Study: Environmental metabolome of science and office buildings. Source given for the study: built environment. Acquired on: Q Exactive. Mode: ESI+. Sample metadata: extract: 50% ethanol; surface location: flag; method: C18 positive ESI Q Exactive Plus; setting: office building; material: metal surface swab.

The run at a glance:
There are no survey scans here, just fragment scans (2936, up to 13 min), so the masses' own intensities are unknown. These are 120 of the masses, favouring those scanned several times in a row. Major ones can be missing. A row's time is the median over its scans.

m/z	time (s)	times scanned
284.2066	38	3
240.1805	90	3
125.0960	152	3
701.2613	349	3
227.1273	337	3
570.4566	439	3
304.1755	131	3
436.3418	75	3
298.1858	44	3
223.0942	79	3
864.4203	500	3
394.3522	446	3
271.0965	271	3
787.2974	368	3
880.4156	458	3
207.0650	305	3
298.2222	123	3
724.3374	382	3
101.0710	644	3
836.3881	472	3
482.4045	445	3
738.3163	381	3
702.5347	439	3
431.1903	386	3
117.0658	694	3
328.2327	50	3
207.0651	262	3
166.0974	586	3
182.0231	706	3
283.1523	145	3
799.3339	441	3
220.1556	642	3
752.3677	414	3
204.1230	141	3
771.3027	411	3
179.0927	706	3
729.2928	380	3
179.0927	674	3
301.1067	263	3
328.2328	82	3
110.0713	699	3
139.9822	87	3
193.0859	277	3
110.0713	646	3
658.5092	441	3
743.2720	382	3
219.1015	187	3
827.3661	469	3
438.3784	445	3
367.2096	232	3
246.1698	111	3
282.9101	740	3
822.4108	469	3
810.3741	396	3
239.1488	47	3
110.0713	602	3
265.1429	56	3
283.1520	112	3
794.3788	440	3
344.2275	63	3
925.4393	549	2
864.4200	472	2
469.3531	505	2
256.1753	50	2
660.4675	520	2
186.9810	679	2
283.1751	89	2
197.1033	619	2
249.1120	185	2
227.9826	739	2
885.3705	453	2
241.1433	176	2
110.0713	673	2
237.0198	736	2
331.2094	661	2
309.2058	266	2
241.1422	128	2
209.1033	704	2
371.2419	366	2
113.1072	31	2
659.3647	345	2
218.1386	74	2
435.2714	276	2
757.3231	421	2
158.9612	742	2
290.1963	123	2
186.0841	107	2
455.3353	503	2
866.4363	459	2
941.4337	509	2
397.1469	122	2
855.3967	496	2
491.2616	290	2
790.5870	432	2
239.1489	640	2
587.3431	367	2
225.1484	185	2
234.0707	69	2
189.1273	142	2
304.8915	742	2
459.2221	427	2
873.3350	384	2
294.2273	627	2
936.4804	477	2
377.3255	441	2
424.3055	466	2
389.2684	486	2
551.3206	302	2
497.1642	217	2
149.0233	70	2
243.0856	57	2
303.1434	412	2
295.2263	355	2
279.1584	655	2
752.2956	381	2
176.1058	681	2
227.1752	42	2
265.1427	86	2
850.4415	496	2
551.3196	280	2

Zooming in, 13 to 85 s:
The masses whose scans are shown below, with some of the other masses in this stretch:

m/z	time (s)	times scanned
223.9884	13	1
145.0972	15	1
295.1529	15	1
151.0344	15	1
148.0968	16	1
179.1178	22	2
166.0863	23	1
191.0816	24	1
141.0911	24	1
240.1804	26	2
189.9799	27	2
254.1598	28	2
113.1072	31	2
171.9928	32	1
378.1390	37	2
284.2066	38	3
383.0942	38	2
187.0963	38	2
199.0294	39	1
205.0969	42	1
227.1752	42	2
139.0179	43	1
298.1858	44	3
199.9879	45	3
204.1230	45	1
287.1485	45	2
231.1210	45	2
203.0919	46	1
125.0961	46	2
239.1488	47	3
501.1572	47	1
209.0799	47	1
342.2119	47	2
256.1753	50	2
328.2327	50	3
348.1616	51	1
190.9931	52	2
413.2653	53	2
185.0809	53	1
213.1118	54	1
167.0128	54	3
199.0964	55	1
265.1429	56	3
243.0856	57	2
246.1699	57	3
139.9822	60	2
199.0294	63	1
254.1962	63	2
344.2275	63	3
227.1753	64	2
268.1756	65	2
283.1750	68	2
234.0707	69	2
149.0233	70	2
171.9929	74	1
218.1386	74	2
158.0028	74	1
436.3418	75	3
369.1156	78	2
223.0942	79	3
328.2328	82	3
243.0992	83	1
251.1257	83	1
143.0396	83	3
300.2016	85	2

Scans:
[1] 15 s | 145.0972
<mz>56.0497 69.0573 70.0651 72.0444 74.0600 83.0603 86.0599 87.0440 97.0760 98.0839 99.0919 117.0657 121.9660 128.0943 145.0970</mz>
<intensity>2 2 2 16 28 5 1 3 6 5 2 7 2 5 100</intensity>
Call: Ion formula C6H13N2O2+; adduct and structure open. (p = 0.95).
Fragment ions: 145.0970: C6H13N2O2+ (precursor); 117.0657: C4H9N2O2+ loss of C2H4; 99.0919: C5H11N2+ loss of CH2O2; 97.0760: C5H9N2+ loss of CH4O2; 87.0440: C4H7O2+ loss of C2H6N2; 86.0599: C4H8NO+ loss of C2H5NO; 83.0603: C4H7N2+ loss of C2H6O2; 74.0600: C3H8NO+ loss of C3H5NO; 72.0444: C3H6NO+ loss of C3H7NO; 70.0651: C4H8N+ loss of C2H5NO2; 56.0497: C3H6N+ loss of C3H7NO2

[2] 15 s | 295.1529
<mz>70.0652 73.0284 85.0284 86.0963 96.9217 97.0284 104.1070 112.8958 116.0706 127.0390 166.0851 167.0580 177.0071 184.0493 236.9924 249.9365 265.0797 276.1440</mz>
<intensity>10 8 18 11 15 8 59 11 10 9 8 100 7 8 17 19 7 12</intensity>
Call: Small ions: 127.0390 C6H7O3+, 116.0706 C5H10NO2+, 104.1070 C5H14NO+, 97.0284 C5H5O2+, 86.0963 C5H12N+, 85.0284 C4H5O2+, 73.0284 C3H5O2+, 70.0652 C4H8N+. Possible markers: 104.1070 (choline).

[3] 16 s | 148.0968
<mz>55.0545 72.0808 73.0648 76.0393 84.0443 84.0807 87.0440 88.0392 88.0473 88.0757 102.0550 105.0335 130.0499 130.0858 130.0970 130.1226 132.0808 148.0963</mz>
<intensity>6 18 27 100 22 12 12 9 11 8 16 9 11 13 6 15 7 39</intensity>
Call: Ion formula C6H14NO3+; adduct and structure open. (p = 1.00). Likely class: Carboxylic acids and derivatives.
Fragment ions: 148.0963: C6H14NO3+ (precursor); 130.0858: C6H12NO2+ loss of H2O; 102.0550: C4H8NO2+ loss of C2H6O; 88.0757: C4H10NO+ loss of C2H4O2; 88.0392: C3H6NO2+ loss of C3H8O; 87.0440: C4H7O2+ loss of C2H7NO; 84.0807: C5H10N+ loss of CH2O2 + H2O; 84.0443: C4H6NO+; 76.0393: C2H6NO2+ loss of C4H8O; 73.0648: C4H9O+ loss of C2H5NO2; 72.0808: C4H10N+ loss of C2H4O3; 55.0545: C4H7+ loss of C2H7NO3

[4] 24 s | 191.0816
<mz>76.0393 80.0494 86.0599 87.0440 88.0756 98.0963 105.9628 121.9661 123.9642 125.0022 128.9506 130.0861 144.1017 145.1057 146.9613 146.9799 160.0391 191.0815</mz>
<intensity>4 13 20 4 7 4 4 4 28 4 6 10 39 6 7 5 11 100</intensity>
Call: Precursor loses CH5N to 160.0391. Small ions: 87.0440 C4H7O2+, 80.0494 C5H6N+.

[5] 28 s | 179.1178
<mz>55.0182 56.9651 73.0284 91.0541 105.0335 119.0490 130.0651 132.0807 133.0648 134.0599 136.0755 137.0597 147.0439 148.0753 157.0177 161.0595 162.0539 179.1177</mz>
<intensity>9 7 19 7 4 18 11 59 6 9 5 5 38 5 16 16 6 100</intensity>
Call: Ion formula C10H15N2O+; adduct and structure open. (p = 0.97).
Fragment ions: 179.1177: C10H15N2O+ (precursor); 148.0753: C9H10NO+ loss of CH5N; 136.0755: C8H10NO+ loss of C2H5N; 134.0599: C8H8NO+ loss of C2H7N; 133.0648: C9H9O+ loss of CH6N2; 132.0807: C9H10N+ loss of CH5NO; 130.0651: C9H8N+; 119.0490: C8H7O+ loss of C2H8N2; 105.0335: C7H5O+ loss of C3H10N2; 91.0541: C7H7+ loss of C3H8N2O; 55.0182: C3H3O+ loss of C7H12N2

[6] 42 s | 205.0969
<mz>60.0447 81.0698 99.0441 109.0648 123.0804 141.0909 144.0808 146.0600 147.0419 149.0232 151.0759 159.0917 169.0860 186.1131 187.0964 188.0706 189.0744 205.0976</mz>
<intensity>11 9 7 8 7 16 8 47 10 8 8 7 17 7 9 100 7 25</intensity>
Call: Ion C11H13N2O2+, likely [M+H]+ of C11H12N2O2; structure open. (p = 0.96).
Fragment ions: 205.0976: C11H13N2O2+ (precursor); 188.0706: C11H10NO2+ loss of NH3; 159.0917: C10H11N2+ loss of CH2O2; 151.0759: C9H11O2+ loss of C2H2N2; 146.0600: C9H8NO+ loss of C2H5NO; 144.0808: C10H10N+ loss of CH3NO2; 123.0804: C8H11O+ loss of C3H2N2O; 109.0648: C7H9O+ loss of C4H4N2O; 99.0441: C5H7O2+ loss of C6H6N2; 81.0698: C6H9+ loss of C5H4N2O2; 60.0447: C2H6NO+ loss of C9H7NO
Candidates for C11H12N2O2 [M+H]+, with the chance of each: 2-(1H-indol-3-ylmethylamino)acetic acid, O=C(O)CNCc1c[nH]c2ccccc12, p=0.22; Tryptophan, NC(Cc1c[nH]c2ccccc12)C(=O)O, p=0.08; something else, p=0.70

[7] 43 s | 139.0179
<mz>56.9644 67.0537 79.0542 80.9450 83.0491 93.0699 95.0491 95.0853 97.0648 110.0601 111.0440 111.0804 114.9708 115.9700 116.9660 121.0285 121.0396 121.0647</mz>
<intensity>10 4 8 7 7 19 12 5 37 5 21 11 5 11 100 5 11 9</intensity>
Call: Not annotated.

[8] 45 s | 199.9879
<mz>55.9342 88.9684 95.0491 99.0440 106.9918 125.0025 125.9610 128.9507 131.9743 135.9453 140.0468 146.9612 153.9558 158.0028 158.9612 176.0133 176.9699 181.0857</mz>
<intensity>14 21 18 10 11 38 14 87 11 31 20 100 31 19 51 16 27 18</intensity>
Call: Likely iron adduct ion: FeC5H8N2O3+. (p = 0.95)

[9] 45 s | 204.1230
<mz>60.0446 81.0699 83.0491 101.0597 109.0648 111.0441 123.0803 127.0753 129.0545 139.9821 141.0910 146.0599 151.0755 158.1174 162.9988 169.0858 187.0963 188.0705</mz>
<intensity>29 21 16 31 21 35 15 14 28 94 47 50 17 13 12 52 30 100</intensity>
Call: Ion formula C9H18NO4+; adduct and structure open. (p = 0.99).
Fragment ions: 187.0963: C9H15O4+ loss of NH3; 169.0858: C9H13O3+ loss of H2O + NH3; 158.1174: C8H16NO2+ loss of CH2O2; 151.0755: C9H11O2+ loss of 2 H2O + NH3; 141.0910: C8H13O2+ loss of CH5NO2; 129.0545: C6H9O3+ loss of C3H9NO; 127.0753: C7H11O2+ loss of C2H7NO2; 123.0803: C8H11O+; 111.0441: C6H7O2+; 109.0648: C7H9O+; 101.0597: C5H9O2+ loss of C4H9NO2; 83.0491: C5H7O+ loss of C4H11NO3; 81.0699: C6H9+ loss of C3H9NO4

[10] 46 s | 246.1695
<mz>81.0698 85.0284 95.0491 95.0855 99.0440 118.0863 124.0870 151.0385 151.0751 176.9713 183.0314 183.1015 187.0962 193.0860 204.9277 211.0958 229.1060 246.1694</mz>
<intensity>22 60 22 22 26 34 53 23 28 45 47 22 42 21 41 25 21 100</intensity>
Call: Ion formula probably C12H24NO4+. (p = 0.82).
Fragment ions: 246.1694: C12H24NO4+ (precursor); 187.0962: C9H15O4+ loss of C3H9N; 183.1015: C10H15O3+; 151.0751: C9H11O2+; 118.0863: C5H12NO2+ loss of C7H12O2; 99.0440: C5H7O2+ loss of C7H17NO2; 95.0855: C7H11+ loss of C5H13NO4; 95.0491: C6H7O+; 85.0284: C4H5O2+ loss of C8H19NO2; 81.0698: C6H9+ loss of C6H15NO4

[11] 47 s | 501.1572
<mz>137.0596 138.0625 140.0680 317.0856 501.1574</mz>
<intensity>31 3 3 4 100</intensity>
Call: Tentatively Kelampayoside A, COc1cc(OC2OC(COC3OCC(O)(CO)C3O)C(O)C(O)C2O)cc(OC)c1OC or a related isomer (C20H30O13, [M+Na]+). (p = 0.66).
Fragment ions: 501.1574: C20H30NaO13+ (precursor); 317.0856: C13H17O9+ loss of C7H13NaO4; 137.0596: C8H9O2+
Candidates for C20H30O13 [M+Na]+, with the chance of each: Kelampayoside A, COc1cc(OC2OC(COC3OCC(O)(CO)C3O)C(O)C(O)C2O)cc(OC)c1OC, p=0.15; COc1cc(OC2OC(COC3OCC(O)C(O)C3O)C(O)C(O)C2O)cc(OC)c1OC, p=0.04; something else, p=0.81

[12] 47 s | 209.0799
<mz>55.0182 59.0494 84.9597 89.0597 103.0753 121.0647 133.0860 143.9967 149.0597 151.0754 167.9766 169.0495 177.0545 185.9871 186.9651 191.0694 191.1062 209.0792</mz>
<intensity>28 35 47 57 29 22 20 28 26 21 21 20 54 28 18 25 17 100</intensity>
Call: Precursor loses H2O to 191.0694, CH4O to 177.0545, C2H4O2 to 149.0597. Small ions: 169.0495 C8H9O4+, 151.0754 C9H11O2+, 133.0860 C6H13O3+, 121.0647 C8H9O+, 103.0753 C5H11O2+, 89.0597 C4H9O2+, 59.0494 C3H7O+, 55.0182 C3H3O+. Possible markers: 133.0860 (polyethylene glycol unit), 89.0597 (polyethylene glycol unit).

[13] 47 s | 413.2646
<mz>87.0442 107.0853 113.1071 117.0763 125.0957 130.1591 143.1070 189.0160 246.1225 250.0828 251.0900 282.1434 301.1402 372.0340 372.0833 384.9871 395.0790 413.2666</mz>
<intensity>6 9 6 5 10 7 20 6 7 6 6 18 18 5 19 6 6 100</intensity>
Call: Ion formula probably C24H38NaO4+. This scan alone may not settle the call.

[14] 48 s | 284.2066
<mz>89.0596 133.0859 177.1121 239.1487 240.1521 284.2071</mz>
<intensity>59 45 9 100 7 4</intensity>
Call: Tentatively 3,6,9,12,15-Pentaoxaheptadecan-1-ol, CCOCCOCCOCCOCCOCCO (C12H26O6, [M+NH4]+). (p = 0.55). Likely class: Organooxygen compounds.
Fragment ions: 284.2071: C12H30NO6+ (precursor); 239.1487: C10H23O6+ loss of C2H7N; 133.0859: C6H13O3+; 89.0596: C4H9O2+
Candidates for C12H26O6 [M+NH4]+, with the chance of each: 3,6,9,12,15-Pentaoxaheptadecan-1-ol, CCOCCOCCOCCOCCOCCO, p=0.55; something else, p=0.45

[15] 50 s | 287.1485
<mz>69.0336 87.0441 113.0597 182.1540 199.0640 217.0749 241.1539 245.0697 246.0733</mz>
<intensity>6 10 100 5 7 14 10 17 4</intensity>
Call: Tentatively C=C(C)C(=O)OCCOCCOCCOC(=O)C(=C)C (C14H22O6, [M+H]+). (p = 0.53).
Fragment ions: 113.0597: C6H9O2+ loss of C8H14O4; 87.0441: C4H7O2+; 69.0336: C4H5O+
Candidates for C14H22O6 [M+H]+, with the chance of each: C=C(C)C(=O)OCCOCCOCCOC(=O)C(=C)C, p=0.53; CC=CC(=O)OCCOCCOCCOC(=O)C=CC, p=0.03; something else, p=0.44

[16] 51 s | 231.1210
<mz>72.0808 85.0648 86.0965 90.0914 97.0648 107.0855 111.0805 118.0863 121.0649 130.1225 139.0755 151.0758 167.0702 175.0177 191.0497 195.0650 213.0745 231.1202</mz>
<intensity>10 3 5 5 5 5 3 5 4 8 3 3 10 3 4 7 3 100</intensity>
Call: Small ions: 139.0755 C8H11O2+, 111.0805 C7H11O+, 107.0855 C8H11+, 97.0648 C6H9O+, 90.0914 C4H12NO+, 86.0965 C5H12N+, 85.0648 C5H9O+, 72.0808 C4H10N+. Possible markers: 86.0965 (leucine or isoleucine immonium).

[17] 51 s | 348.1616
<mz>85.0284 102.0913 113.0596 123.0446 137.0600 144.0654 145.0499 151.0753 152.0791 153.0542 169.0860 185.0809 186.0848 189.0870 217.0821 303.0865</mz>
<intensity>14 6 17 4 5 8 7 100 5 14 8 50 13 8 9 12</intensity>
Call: Small ions: 169.0860 C9H13O3+, 153.0542 C8H9O3+, 151.0753 C9H11O2+, 145.0499 C6H9O4+, 144.0654 C6H10NO3+, 113.0596 C6H9O2+, 102.0913 C5H12NO+, 85.0284 C4H5O2+.

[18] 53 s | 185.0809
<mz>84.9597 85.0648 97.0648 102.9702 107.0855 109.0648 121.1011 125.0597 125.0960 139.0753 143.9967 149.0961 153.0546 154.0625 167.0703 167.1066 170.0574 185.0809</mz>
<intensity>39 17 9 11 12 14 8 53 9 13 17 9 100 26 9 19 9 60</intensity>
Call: Ion C9H13O4+, likely [M+H]+ of C9H12O4; structure open. (p = 0.81).
Fragment ions: 185.0809: C9H13O4+ (precursor); 167.0703: C9H11O3+ loss of H2O; 154.0625: C8H10O3+•; 153.0546: C8H9O3+ loss of CH4O; 139.0753: C8H11O2+ loss of CH2O2; 125.0597: C7H9O2+ loss of C2H4O2; 109.0648: C7H9O+ loss of C2H4O3; 107.0855: C8H11+ loss of CH2O4; 97.0648: C6H9O+ loss of C3H4O3; 85.0648: C5H9O+ loss of C4H4O3

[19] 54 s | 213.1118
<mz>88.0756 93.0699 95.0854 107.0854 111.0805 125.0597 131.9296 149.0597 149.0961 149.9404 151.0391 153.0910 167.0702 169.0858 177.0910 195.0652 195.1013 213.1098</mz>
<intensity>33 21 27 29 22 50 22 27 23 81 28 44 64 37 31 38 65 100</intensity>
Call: Precursor loses H2O to 195.1013, 2 H2O to 177.0910, C2H6O to 167.0702, C2H4O2 to 153.0910. Small ions: 153.0910 C9H13O2+, 149.0961 C10H13O+, 125.0597 C7H9O2+, 111.0805 C7H11O+, 107.0854 C8H11+, 95.0854 C7H11+, 93.0699 C7H9+, 88.0756 C4H10NO+.

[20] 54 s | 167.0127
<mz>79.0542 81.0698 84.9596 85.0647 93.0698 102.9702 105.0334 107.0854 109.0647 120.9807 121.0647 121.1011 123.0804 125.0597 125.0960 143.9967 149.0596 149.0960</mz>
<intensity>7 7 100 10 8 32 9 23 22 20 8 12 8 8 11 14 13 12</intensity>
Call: Likely inorganic or metal-containing ion. This scan alone may not settle the call. (p = 0.78)

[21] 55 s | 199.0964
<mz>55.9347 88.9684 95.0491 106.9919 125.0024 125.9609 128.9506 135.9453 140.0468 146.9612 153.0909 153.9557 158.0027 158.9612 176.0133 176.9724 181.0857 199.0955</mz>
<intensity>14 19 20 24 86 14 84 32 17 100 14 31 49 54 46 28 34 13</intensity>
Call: Ion C10H15O4+, likely [M+H]+ of C10H14O4; structure open. Much of the strong signal is not assigned to this ion.

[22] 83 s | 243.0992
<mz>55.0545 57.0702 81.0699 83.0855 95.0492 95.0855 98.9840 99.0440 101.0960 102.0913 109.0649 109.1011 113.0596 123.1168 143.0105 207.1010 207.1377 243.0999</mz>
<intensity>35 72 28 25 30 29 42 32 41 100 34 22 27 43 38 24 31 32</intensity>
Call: Ion formula probably C8H20O6P+. (p = 0.50).
Fragment ions: 243.0999: C8H20O6P+ (precursor); 143.0105: C2H8O5P+ loss of C6H12O; 113.0596: C6H9O2+; 109.1011: C8H13+; 109.0649: C7H9O+; 101.0960: C6H13O+ loss of C2H7O5P; 99.0440: C5H7O2+; 98.9840: H4O4P+ loss of C8H16O2; 95.0855: C7H11+; 95.0492: C6H7O+; 83.0855: C6H11+; 81.0699: C6H9+; 57.0702: C4H9+ loss of C4H11O6P; 55.0545: C4H7+
Candidates for C8H19O6P [M+H]+, with the chance of each: 2-butoxyethyl 2-hydroxyethyl hydrogen phosphate, CCCCOCCOP(=O)(O)OCCO, p=0.22; 2-(2-butoxyethoxy)ethyl dihydrogen phosphate, CCCCOCCOCCOP(=O)(O)O, p=0.05; something else, p=0.73

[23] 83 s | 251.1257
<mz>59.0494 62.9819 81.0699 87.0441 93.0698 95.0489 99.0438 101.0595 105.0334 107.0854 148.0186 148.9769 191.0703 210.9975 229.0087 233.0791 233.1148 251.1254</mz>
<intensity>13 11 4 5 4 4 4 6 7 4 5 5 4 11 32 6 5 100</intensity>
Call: Ion C12H20NaO4+, likely [M+Na]+ of C12H20O4; structure open. This scan alone may not settle the call. (p = 0.72).
Fragment ions: 251.1254: C12H20NaO4+ (precursor); 233.1148: C12H18NaO3+ loss of H2O; 107.0854: C8H11+ loss of C4H9NaO4; 105.0334: C7H5O+; 101.0595: C5H9O2+ loss of C7H11NaO2; 99.0438: C5H7O2+ loss of C7H13NaO2; 95.0489: C6H7O+ loss of C6H13NaO3; 93.0698: C7H9+ loss of C5H11NaO4; 87.0441: C4H7O2+ loss of C8H13NaO2; 81.0699: C6H9+ loss of C6H11NaO4; 59.0494: C3H7O+ loss of C9H13NaO3

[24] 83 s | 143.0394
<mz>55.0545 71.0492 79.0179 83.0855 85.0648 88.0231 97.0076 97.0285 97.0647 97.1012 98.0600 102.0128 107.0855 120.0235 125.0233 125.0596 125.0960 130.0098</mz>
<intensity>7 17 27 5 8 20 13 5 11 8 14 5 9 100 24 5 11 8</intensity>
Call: Small ions: 98.0600 C5H8NO+, 97.0647 C6H9O+, 71.0492 C4H7O+.

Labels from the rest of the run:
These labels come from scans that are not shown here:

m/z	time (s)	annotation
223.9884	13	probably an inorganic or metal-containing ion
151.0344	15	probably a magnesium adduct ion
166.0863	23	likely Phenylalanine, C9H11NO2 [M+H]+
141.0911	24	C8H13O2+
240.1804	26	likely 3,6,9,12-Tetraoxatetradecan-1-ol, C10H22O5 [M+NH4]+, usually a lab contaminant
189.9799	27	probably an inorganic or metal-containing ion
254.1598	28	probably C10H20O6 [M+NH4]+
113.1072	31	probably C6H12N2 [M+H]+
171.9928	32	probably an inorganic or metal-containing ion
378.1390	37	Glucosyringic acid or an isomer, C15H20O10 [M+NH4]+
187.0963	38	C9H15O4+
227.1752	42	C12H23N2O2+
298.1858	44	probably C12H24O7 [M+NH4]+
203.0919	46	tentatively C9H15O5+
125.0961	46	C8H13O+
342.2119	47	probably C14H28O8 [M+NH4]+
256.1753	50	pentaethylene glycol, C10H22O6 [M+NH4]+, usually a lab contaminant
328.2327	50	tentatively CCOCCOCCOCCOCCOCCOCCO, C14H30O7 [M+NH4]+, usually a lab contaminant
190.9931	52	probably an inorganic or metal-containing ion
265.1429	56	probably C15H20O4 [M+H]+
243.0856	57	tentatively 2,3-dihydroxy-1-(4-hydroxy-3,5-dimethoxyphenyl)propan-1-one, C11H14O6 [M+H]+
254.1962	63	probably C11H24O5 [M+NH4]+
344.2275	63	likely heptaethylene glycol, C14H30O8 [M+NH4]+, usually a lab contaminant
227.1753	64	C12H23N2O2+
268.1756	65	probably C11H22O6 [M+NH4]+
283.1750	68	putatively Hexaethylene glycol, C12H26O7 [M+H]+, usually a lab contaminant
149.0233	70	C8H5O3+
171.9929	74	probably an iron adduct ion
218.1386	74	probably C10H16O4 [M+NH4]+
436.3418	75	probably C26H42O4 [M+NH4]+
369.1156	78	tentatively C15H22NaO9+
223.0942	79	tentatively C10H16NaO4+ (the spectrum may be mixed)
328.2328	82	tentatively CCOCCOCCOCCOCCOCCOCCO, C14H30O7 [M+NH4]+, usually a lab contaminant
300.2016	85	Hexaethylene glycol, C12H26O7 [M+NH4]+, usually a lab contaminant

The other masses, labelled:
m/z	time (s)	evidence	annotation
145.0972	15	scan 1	C6H13N2O2+
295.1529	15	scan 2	unknown
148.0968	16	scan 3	C6H14NO3+
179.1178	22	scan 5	C10H15N2O+
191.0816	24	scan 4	unknown
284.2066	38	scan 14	tentatively 3,6,9,12,15-Pentaoxaheptadecan-1-ol, C12H26O6 [M+NH4]+, usually a lab contaminant
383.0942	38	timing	probably [M+Na]+ of the molecule that gives 378.1390 (Glucosyringic acid or an isomer)
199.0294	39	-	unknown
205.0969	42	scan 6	probably C11H12N2O2 [M+H]+
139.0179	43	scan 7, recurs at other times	unknown (perhaps background, or a peak's tail)
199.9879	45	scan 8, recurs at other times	probably an iron adduct ion (perhaps background, or a peak's tail)
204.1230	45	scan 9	C9H18NO4+
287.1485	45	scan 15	tentatively C=C(C)C(=O)OCCOCCOCCOC(=O)C(=C)C, C14H22O6 [M+H]+, usually a lab contaminant
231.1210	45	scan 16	unknown
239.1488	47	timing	probably [M+H]+ of the molecule that gives 256.1753 (pentaethylene glycol), usually a lab contaminant
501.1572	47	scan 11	tentatively Kelampayoside A or an isomer, C20H30O13 [M+Na]+
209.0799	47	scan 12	unknown
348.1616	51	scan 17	unknown
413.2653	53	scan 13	tentatively C24H38NaO4+
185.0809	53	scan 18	probably C9H12O4 [M+H]+
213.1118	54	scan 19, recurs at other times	unknown (perhaps background, or a peak's tail)
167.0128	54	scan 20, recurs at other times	probably an inorganic or metal-containing ion (perhaps background, or a peak's tail)
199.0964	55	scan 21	probably C10H14O4 [M+H]+ (the spectrum may be mixed)
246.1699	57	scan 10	tentatively C12H24NO4+
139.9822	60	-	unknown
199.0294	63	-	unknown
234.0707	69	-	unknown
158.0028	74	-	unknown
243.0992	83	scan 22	tentatively C8H20O6P+
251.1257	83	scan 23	probably C12H20O4 [M+Na]+
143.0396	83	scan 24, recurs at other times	unknown (perhaps background, or a peak's tail)

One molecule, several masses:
- At 37 s, 2 masses probably come from one molecule, Glucosyringic acid or an isomer (C15H20O10): 378.1390 [M+NH4]+ and 383.0942 [M+Na]+.
- At 50 s, 2 masses probably come from one molecule, pentaethylene glycol (C10H22O6), usually a lab contaminant: 256.1753 [M+NH4]+ and 239.1488 [M+H]+.